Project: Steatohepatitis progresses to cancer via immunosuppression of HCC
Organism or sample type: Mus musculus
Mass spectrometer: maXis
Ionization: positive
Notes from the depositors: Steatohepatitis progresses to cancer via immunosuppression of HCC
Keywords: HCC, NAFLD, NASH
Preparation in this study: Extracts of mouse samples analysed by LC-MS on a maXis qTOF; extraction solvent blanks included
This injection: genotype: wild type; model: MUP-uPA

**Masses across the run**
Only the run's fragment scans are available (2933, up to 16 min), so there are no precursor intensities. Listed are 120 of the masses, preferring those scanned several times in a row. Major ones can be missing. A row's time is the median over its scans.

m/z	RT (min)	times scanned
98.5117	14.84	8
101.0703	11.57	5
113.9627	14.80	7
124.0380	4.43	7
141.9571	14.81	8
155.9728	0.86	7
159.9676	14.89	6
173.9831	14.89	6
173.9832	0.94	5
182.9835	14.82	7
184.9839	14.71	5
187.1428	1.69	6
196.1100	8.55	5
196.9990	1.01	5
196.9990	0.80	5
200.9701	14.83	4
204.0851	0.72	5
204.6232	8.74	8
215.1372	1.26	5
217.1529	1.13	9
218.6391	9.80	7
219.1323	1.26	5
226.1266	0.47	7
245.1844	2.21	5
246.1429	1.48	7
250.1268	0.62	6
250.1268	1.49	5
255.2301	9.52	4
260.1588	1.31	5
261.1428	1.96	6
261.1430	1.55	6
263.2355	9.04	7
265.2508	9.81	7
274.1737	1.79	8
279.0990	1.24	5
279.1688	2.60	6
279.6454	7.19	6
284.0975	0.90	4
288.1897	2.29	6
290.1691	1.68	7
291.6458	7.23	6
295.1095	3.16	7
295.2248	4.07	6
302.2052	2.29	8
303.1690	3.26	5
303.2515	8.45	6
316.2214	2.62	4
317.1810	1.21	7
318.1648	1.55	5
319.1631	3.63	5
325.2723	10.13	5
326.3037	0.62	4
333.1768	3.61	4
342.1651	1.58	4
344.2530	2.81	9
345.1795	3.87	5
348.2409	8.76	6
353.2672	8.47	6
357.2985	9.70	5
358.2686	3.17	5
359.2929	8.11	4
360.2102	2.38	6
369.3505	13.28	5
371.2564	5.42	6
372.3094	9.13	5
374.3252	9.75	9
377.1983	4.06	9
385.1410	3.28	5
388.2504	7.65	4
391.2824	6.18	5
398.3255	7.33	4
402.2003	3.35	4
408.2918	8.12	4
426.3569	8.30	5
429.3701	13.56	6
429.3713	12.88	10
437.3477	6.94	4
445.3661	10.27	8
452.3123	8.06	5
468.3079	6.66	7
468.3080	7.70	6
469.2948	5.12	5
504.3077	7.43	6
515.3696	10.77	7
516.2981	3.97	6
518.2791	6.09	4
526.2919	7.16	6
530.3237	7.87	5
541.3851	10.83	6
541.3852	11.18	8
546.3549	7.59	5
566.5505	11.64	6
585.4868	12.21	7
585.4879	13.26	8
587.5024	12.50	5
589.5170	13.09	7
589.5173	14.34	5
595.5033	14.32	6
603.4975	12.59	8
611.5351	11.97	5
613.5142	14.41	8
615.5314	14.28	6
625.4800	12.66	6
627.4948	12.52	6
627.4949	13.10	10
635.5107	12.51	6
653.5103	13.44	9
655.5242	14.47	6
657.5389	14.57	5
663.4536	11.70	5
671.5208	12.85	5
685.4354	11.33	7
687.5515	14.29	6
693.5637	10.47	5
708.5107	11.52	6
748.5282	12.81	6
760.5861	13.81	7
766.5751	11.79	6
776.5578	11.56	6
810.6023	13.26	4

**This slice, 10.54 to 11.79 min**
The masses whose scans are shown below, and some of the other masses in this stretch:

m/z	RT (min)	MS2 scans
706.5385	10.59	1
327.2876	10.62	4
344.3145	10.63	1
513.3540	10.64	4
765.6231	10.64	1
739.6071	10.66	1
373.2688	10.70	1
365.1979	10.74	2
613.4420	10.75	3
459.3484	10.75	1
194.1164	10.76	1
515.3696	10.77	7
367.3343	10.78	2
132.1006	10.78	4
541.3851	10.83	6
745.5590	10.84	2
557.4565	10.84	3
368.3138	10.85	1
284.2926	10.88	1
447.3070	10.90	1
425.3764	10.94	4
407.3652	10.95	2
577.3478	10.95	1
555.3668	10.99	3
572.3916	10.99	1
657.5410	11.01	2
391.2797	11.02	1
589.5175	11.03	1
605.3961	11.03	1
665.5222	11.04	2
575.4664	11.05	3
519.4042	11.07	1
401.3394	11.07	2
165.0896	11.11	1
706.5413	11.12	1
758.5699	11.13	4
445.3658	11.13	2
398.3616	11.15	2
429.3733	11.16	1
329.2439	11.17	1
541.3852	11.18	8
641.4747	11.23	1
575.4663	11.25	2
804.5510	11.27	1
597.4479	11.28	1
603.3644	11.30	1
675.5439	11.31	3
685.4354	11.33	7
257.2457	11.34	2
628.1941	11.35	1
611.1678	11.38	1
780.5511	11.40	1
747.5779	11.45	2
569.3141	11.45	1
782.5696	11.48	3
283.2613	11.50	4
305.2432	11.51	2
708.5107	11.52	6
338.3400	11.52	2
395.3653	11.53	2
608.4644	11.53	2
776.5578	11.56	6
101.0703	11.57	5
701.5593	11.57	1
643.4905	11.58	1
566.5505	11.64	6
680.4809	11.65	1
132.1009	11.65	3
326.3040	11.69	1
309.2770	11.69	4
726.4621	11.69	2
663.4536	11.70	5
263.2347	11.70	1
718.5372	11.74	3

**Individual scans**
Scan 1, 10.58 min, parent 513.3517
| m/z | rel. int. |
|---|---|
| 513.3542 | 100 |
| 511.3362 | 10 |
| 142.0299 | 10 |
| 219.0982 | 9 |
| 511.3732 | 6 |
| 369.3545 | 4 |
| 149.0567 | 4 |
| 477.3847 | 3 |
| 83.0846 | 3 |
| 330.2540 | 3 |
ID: Ion formula probably C30H50NaO5+. This scan alone may not settle the call.

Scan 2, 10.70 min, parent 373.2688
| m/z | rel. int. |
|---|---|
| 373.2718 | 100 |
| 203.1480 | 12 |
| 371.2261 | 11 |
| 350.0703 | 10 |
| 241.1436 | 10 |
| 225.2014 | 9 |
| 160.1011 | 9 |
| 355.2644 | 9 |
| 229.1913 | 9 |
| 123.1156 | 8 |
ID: Ion formula probably C24H37O3+. This scan alone may not settle the call.

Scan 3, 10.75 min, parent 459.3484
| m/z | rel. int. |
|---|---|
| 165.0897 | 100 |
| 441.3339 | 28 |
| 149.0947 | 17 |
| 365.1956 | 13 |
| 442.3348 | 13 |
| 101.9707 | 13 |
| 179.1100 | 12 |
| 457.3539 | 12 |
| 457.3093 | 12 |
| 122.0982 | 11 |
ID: Composition C29H47O4+; not identified further. This scan alone may not settle the call. Estimated probability 0.91.
Annotated peaks:
149.0947 C10H13O+
165.0897 C10H13O2+
441.3339 C29H45O3+ (loss of H2O)

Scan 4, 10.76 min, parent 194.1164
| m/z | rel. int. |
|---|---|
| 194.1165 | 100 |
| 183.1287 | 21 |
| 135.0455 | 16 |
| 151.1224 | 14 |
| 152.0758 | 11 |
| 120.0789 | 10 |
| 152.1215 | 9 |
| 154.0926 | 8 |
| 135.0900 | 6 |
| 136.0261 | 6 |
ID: Ion formula probably C11H16NO2+. This scan alone may not settle the call.

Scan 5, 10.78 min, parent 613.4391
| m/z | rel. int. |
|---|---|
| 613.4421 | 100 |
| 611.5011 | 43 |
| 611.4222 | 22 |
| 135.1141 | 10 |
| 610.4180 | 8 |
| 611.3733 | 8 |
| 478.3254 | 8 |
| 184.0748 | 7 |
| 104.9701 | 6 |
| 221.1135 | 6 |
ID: Ion formula probably C38H61O6+. This scan alone may not settle the call.

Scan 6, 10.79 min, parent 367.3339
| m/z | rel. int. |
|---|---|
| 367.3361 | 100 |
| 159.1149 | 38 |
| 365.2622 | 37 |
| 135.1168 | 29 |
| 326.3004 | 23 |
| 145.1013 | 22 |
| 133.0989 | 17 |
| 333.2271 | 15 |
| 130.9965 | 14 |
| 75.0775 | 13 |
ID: Ion formula probably C27H43+. This scan alone may not settle the call.

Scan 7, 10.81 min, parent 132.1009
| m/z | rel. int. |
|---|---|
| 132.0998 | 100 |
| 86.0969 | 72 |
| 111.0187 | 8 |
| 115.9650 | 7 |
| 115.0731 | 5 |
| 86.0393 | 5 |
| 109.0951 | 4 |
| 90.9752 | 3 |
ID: Tentatively Leucine, CC(C)CC(N)C(=O)O or a related isomer (C6H13NO2, [M+H]+). Estimated probability 0.70. Class: Carboxylic acids and derivatives.
Annotated peaks:
86.0969 C5H12N+ (loss of CH2O2)
115.0731 C6H11O2+ (loss of NH3)
132.0998 C6H14NO2+ precursor

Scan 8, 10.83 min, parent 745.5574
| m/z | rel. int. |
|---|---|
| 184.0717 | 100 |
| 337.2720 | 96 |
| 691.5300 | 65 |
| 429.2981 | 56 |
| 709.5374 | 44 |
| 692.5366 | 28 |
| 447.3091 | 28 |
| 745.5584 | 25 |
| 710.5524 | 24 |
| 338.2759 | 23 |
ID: Neutral losses: 2 H2O to 709.5374. No confident formula. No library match.

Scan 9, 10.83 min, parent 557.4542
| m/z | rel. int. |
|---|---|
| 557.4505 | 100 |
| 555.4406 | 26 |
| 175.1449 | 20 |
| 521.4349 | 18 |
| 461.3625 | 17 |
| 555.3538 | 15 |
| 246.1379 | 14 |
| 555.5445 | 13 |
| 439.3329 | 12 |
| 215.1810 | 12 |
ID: Ion formula probably C36H61O4+.

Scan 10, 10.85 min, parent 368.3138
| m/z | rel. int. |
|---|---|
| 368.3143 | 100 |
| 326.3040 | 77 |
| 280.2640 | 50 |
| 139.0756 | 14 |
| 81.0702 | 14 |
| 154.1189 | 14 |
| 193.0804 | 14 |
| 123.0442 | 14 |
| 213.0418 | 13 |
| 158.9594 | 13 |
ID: Ion formula probably C22H42NO3+. This scan alone may not settle the call.

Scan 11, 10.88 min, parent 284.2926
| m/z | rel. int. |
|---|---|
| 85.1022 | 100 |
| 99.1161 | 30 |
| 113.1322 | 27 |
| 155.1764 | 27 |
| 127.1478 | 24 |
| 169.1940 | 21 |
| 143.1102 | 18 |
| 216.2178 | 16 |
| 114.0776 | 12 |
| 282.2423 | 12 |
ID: Ion formula probably C18H38NO+.

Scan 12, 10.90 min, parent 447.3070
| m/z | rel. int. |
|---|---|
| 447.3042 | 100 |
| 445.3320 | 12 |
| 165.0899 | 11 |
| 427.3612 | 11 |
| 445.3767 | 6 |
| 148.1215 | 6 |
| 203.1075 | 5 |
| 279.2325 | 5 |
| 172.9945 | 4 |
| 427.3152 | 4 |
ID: Ion formula probably C27H43O5+. This scan alone may not settle the call.

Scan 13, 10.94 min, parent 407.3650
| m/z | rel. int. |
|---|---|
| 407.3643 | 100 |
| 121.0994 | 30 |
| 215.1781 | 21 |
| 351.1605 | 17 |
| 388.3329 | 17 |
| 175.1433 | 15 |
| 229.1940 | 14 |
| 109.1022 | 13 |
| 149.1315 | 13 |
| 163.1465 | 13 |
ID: Ion formula probably C30H47+. This scan alone may not settle the call.

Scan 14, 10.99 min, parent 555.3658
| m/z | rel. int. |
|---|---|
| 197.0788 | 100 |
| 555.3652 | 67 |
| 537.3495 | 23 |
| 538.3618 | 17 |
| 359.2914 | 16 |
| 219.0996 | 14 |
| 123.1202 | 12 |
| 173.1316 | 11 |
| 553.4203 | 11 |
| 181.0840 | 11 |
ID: Ion formula probably C34H51O6+. Estimated probability 0.76.
Annotated peaks:
173.1316 C13H17+
181.0840 C10H13O3+
197.0788 C10H13O4+
219.0996 C13H15O3+
359.2914 C24H39O2+
537.3495 C34H49O5+ (loss of H2O)
555.3652 C34H51O6+ precursor

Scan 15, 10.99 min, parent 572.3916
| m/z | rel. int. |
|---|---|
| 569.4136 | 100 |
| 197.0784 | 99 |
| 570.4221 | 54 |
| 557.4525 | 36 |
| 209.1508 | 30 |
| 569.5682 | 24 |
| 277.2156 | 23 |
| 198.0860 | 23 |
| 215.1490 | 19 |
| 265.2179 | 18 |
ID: Ion formula probably C34H54NO6+. This scan alone may not settle the call.

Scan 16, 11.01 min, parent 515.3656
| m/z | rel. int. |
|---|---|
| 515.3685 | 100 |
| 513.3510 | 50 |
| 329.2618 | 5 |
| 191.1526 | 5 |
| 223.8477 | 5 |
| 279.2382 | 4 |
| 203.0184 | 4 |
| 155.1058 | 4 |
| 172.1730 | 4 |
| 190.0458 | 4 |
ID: Ion formula probably C30H52NaO5+. This scan alone may not settle the call.

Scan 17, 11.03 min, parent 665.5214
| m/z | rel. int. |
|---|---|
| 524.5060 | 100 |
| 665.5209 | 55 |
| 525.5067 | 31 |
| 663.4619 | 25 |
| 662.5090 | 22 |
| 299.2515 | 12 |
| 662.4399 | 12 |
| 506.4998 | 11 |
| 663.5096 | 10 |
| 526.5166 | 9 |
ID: C35H74N2O7P+; most likely C35H73N2O7P as [M+H]+. No structure assigned. This scan alone may not settle the call. Estimated probability 0.88.
Annotated peaks:
526.5166 C33H68NO3+
665.5209 C35H74N2O7P+ precursor

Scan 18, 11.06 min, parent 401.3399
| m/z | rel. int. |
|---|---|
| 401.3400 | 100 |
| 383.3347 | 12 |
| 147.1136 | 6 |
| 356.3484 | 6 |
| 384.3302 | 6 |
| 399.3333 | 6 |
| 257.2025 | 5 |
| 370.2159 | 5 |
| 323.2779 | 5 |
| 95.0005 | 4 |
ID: Ion formula probably C27H45O2+.

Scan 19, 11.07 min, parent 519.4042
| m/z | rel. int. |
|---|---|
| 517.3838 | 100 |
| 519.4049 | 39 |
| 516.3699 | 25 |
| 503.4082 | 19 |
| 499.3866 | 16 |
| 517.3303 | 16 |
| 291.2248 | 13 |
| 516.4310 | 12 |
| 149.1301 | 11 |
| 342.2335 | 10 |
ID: Ion formula probably C32H55O5+.

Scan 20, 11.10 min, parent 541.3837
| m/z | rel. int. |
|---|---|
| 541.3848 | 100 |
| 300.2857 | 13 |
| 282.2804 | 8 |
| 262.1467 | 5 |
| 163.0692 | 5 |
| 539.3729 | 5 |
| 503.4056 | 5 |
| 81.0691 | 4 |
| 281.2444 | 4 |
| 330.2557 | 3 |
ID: No confident formula. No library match.

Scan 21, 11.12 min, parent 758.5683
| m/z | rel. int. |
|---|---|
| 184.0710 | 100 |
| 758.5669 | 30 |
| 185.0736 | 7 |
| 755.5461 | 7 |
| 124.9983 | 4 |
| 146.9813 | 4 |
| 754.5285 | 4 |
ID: A weak lead: PC 34:2, C42H80NO8P, [M+H]+. Estimated probability 0.53.
Annotated peaks:
124.9983 C2H6O4P+
184.0710 C5H15NO4P+
758.5669 C42H81NO8P+ precursor

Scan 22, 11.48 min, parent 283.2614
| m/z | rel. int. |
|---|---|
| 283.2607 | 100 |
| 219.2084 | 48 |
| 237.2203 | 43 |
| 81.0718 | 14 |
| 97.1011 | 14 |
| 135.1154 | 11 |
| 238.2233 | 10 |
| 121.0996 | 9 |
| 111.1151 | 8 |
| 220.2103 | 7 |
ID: C18H35O2+; most likely C18H34O2 as [M+H]+. No structure assigned. Estimated probability 0.83. Class: Fatty Acyls.
Annotated peaks:
97.1011 C7H13+
111.1151 C8H15+
121.0996 C9H13+
135.1154 C10H15+
219.2084 C16H27+
237.2203 C16H29O+ (loss of C2H6O)
283.2607 C18H35O2+ precursor

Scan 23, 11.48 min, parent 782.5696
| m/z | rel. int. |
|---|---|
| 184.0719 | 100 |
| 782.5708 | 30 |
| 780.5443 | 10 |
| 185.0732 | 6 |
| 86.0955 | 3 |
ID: Ion formula probably C44H81NO8P+. Estimated probability 0.70.
Annotated peaks:
184.0719 C5H15NO4P+
782.5708 C44H81NO8P+ precursor

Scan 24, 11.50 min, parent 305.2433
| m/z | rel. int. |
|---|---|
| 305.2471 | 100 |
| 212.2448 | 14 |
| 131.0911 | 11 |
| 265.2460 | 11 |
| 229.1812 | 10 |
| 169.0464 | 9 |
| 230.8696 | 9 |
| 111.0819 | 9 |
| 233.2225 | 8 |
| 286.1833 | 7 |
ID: Comes out with scan 22, and together they fit one molecule, C18H34O2, as [M+H]+ there and [M+Na]+ here. Without that clue: Ion formula probably C20H33O2+. This scan alone may not settle the call.

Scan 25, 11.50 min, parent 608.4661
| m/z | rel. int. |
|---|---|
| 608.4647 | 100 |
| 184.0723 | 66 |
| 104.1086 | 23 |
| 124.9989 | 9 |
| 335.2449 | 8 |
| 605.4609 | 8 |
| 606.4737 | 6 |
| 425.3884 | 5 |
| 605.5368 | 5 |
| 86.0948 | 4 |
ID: Likely the lipid LPC 24:0 (C32H66NO7P, [M+H]+). Estimated probability 0.74.
Annotated peaks:
86.0948 C5H12N+
124.9989 C2H6O4P+
184.0723 C5H15NO4P+
608.4647 C32H67NO7P+ precursor

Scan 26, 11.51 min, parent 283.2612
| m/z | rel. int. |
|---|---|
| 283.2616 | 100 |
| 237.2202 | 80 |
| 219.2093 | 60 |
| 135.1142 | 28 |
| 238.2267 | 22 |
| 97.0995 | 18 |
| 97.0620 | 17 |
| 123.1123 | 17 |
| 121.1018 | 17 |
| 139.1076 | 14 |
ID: C18H35O2+; most likely C18H34O2 as [M+H]+. No structure assigned. Estimated probability 0.82. Class: Fatty Acyls.
Annotated peaks:
97.0995 C7H13+
121.1018 C9H13+
219.2093 C16H27+
237.2202 C16H29O+ (loss of C2H6O)
283.2616 C18H35O2+ precursor

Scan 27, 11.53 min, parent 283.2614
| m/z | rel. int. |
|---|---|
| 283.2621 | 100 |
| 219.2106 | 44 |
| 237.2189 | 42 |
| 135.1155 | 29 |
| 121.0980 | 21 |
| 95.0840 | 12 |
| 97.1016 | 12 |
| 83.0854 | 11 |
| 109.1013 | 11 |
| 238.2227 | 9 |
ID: Likely the lipid FA 16:1 ethyl ester (C18H34O2, [M+H]+). Estimated probability 0.70.
Annotated peaks:
83.0854 C6H11+
95.0840 C7H11+
97.1016 C7H13+
109.1013 C8H13+
135.1155 C10H15+
219.2106 C16H27+
237.2189 C16H29O+ (loss of C2H6O)
283.2621 C18H35O2+ precursor

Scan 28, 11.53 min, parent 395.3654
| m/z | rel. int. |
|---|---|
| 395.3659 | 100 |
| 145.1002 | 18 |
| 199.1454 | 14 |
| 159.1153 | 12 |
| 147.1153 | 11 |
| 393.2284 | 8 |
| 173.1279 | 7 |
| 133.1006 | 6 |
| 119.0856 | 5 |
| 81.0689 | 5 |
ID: Ion formula probably C29H47+.

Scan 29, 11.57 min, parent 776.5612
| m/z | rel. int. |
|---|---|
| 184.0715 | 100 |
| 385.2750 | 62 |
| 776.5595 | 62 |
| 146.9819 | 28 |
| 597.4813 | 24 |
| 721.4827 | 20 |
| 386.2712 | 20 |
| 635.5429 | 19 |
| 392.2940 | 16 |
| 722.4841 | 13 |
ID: Ion formula probably C45H79NO7P+. This scan alone may not settle the call. Estimated probability 0.51.
Annotated peaks:
146.9819 C4H4O4P+
184.0715 C5H15NO4P+
776.5595 C45H79NO7P+ precursor

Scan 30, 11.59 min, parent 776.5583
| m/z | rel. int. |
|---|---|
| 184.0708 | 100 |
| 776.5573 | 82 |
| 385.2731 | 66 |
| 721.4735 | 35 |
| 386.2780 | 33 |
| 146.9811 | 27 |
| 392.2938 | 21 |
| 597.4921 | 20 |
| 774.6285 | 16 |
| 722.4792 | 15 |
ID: Ion formula probably C45H79NO7P+. Estimated probability 0.84.
Annotated peaks:
184.0708 C5H15NO4P+
385.2731 C25H37O3+
392.2938 C27H38NO+
776.5573 C45H79NO7P+ precursor

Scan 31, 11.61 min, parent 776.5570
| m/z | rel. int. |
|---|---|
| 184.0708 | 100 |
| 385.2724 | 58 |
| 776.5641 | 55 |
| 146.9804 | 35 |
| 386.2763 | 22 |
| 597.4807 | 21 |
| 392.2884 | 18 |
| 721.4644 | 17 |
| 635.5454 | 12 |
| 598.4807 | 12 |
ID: No confident formula. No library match.

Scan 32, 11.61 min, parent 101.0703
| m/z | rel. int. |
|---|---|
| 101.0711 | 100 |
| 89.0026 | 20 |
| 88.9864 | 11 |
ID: Ion formula probably C4H9N2O+. This scan alone may not settle the call.

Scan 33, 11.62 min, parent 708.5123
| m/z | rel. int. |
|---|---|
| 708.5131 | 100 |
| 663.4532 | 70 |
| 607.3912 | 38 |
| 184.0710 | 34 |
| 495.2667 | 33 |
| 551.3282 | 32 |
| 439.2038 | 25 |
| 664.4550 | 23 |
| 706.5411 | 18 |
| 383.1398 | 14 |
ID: Neutral losses: C2H7N to 663.4532. Ranked ion formulas (unconfirmed): C37H75NO9P+, score 0.21. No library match.

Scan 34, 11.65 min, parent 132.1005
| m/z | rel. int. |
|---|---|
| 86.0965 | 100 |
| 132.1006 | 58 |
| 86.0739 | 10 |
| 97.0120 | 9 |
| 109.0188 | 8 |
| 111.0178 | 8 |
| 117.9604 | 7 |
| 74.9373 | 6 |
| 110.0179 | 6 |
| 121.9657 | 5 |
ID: C6H14NO2+; most likely C6H13NO2 as [M+H]+. No structure assigned. This scan alone may not settle the call. Estimated probability 0.75.
Annotated peaks:
86.0965 C5H12N+ (loss of CH2O2)
132.1006 C6H14NO2+ precursor
Structure candidates for C6H13NO2 [M+H]+, most likely first:
0.45 Leucine, CC(C)CC(N)C(=O)O
0.06 Isoleucine, CCC(C)C(N)C(=O)O
0.49 not listed

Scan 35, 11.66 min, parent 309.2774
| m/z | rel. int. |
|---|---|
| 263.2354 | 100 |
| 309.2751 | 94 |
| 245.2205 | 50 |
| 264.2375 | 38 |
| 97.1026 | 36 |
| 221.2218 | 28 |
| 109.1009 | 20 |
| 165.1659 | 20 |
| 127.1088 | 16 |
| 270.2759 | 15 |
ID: Likely the lipid FA 18:2 ethyl ester (C20H36O2, [M+H]+).

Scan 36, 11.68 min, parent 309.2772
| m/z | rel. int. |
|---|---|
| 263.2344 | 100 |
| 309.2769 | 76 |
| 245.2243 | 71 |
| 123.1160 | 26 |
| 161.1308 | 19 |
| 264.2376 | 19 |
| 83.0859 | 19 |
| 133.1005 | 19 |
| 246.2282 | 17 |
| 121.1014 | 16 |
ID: C20H37O2+; most likely C20H36O2 as [M+H]+. No structure assigned. Estimated probability 0.85.
Annotated peaks:
83.0859 C6H11+
121.1014 C9H13+
123.1160 C9H15+
133.1005 C10H13+
161.1308 C12H17+
245.2243 C18H29+
263.2344 C18H31O+ (loss of C2H6O)
309.2769 C20H37O2+ precursor

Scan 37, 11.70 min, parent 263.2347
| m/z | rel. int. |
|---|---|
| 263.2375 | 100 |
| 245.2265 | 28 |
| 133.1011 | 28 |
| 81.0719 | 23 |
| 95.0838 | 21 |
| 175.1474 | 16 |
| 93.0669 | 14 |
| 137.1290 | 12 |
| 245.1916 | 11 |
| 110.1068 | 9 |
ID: Ion formula probably C18H31O+. Possibly formed in the source.

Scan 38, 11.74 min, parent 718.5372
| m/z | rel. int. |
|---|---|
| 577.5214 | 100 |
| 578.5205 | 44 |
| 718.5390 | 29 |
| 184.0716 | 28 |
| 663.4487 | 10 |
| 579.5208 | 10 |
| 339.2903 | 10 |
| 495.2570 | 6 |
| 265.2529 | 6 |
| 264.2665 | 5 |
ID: Ion formula probably C39H77NO8P+. This scan alone may not settle the call.

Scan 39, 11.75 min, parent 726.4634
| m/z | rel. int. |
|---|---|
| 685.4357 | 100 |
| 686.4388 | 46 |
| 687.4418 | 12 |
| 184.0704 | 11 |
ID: Ranked ion formulas (unconfirmed): C35H68NO14+, score 0.11. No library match.

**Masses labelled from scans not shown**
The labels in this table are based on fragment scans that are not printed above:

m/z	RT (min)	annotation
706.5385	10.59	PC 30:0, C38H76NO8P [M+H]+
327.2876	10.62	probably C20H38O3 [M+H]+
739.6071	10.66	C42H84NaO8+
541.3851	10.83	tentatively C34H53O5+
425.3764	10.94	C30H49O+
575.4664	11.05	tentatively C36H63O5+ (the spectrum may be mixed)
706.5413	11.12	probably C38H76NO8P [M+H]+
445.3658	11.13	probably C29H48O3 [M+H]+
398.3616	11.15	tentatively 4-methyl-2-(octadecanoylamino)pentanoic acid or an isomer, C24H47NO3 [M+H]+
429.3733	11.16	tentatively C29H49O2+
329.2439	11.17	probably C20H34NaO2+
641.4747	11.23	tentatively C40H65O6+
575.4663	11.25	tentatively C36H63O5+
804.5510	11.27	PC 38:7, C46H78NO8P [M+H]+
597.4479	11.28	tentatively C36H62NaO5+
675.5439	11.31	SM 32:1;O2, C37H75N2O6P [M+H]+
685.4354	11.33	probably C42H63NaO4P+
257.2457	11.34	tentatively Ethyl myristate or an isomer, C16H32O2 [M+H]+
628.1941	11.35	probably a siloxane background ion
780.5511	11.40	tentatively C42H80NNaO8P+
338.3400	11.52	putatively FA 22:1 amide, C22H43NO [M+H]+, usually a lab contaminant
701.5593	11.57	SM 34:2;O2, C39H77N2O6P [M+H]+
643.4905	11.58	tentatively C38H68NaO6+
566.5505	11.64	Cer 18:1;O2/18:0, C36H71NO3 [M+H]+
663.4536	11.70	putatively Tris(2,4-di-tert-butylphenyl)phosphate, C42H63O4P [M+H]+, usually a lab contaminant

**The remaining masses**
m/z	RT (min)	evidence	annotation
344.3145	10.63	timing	probably [M+NH4]+ of the molecule that gives 327.2876 (C20H38O3)
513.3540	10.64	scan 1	tentatively C30H50NaO5+
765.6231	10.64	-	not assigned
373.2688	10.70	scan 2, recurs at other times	tentatively C24H37O3+ (perhaps background, or a peak's tail)
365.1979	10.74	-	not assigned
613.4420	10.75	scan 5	tentatively C38H61O6+
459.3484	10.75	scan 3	probably C29H47O4+
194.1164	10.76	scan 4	tentatively C11H16NO2+
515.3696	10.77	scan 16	tentatively C30H52NaO5+
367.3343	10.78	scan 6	tentatively C27H43+
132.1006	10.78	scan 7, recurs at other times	tentatively Leucine or an isomer, C6H13NO2 [M+H]+ (perhaps background, or a peak's tail)
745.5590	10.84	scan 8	not assigned
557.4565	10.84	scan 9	tentatively C36H61O4+
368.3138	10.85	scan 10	tentatively C22H42NO3+
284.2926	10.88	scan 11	tentatively C18H38NO+
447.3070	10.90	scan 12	tentatively C27H43O5+
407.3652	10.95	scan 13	tentatively C30H47+
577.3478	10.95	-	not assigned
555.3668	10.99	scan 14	tentatively C34H51O6+
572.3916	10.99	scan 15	tentatively C34H54NO6+
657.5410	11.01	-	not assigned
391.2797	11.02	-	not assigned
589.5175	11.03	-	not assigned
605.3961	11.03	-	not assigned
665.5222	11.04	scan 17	probably C35H73N2O7P [M+H]+
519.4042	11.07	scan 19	tentatively C32H55O5+
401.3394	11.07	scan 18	tentatively C27H45O2+
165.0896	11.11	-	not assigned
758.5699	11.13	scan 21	tentatively PC 34:2, C42H80NO8P [M+H]+
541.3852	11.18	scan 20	not assigned
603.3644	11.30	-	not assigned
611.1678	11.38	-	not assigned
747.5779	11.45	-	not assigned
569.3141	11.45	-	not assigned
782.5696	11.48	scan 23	tentatively C44H81NO8P+
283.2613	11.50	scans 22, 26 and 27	likely FA 16:1 ethyl ester, C18H34O2 [M+H]+
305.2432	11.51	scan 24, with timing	tentatively C20H33O2+, though it may just be [M+Na]+ of the molecule that gives 283.2613 (likely FA 16:1 ethyl ester)
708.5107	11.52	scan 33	not assigned
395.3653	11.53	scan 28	tentatively C29H47+
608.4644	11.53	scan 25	likely LPC 24:0, C32H66NO7P [M+H]+
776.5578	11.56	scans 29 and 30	tentatively C45H79NO7P+
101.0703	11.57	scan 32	tentatively C4H9N2O+
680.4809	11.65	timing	probably [M+NH4]+ of the molecule that gives 663.4536 (putatively Tris(2,4-di-tert-butylphenyl)phosphate), usually a lab contaminant
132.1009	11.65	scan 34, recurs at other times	probably C6H13NO2 [M+H]+ (perhaps background, or a peak's tail)
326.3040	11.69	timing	probably [M+NH4]+ of the molecule that gives 309.2770 (likely FA 18:2 ethyl ester)
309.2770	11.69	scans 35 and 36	likely FA 18:2 ethyl ester, C20H36O2 [M+H]+
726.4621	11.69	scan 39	not assigned
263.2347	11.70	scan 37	tentatively C18H31O+
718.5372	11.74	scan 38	tentatively C39H77NO8P+

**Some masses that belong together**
- At 10.62 min, 2 masses probably come from one molecule, C20H38O3: 327.2876 [M+H]+ and 344.3145 [M+NH4]+.
- At 11.69 min, 2 masses probably come from one molecule, likely FA 18:2 ethyl ester (C20H36O2): 309.2770 [M+H]+ and 326.3040 [M+NH4]+.
- At 11.70 min, 2 masses probably come from one molecule, putatively Tris(2,4-di-tert-butylphenyl)phosphate (C42H63O4P), usually a lab contaminant: 663.4536 [M+H]+ and 680.4809 [M+NH4]+.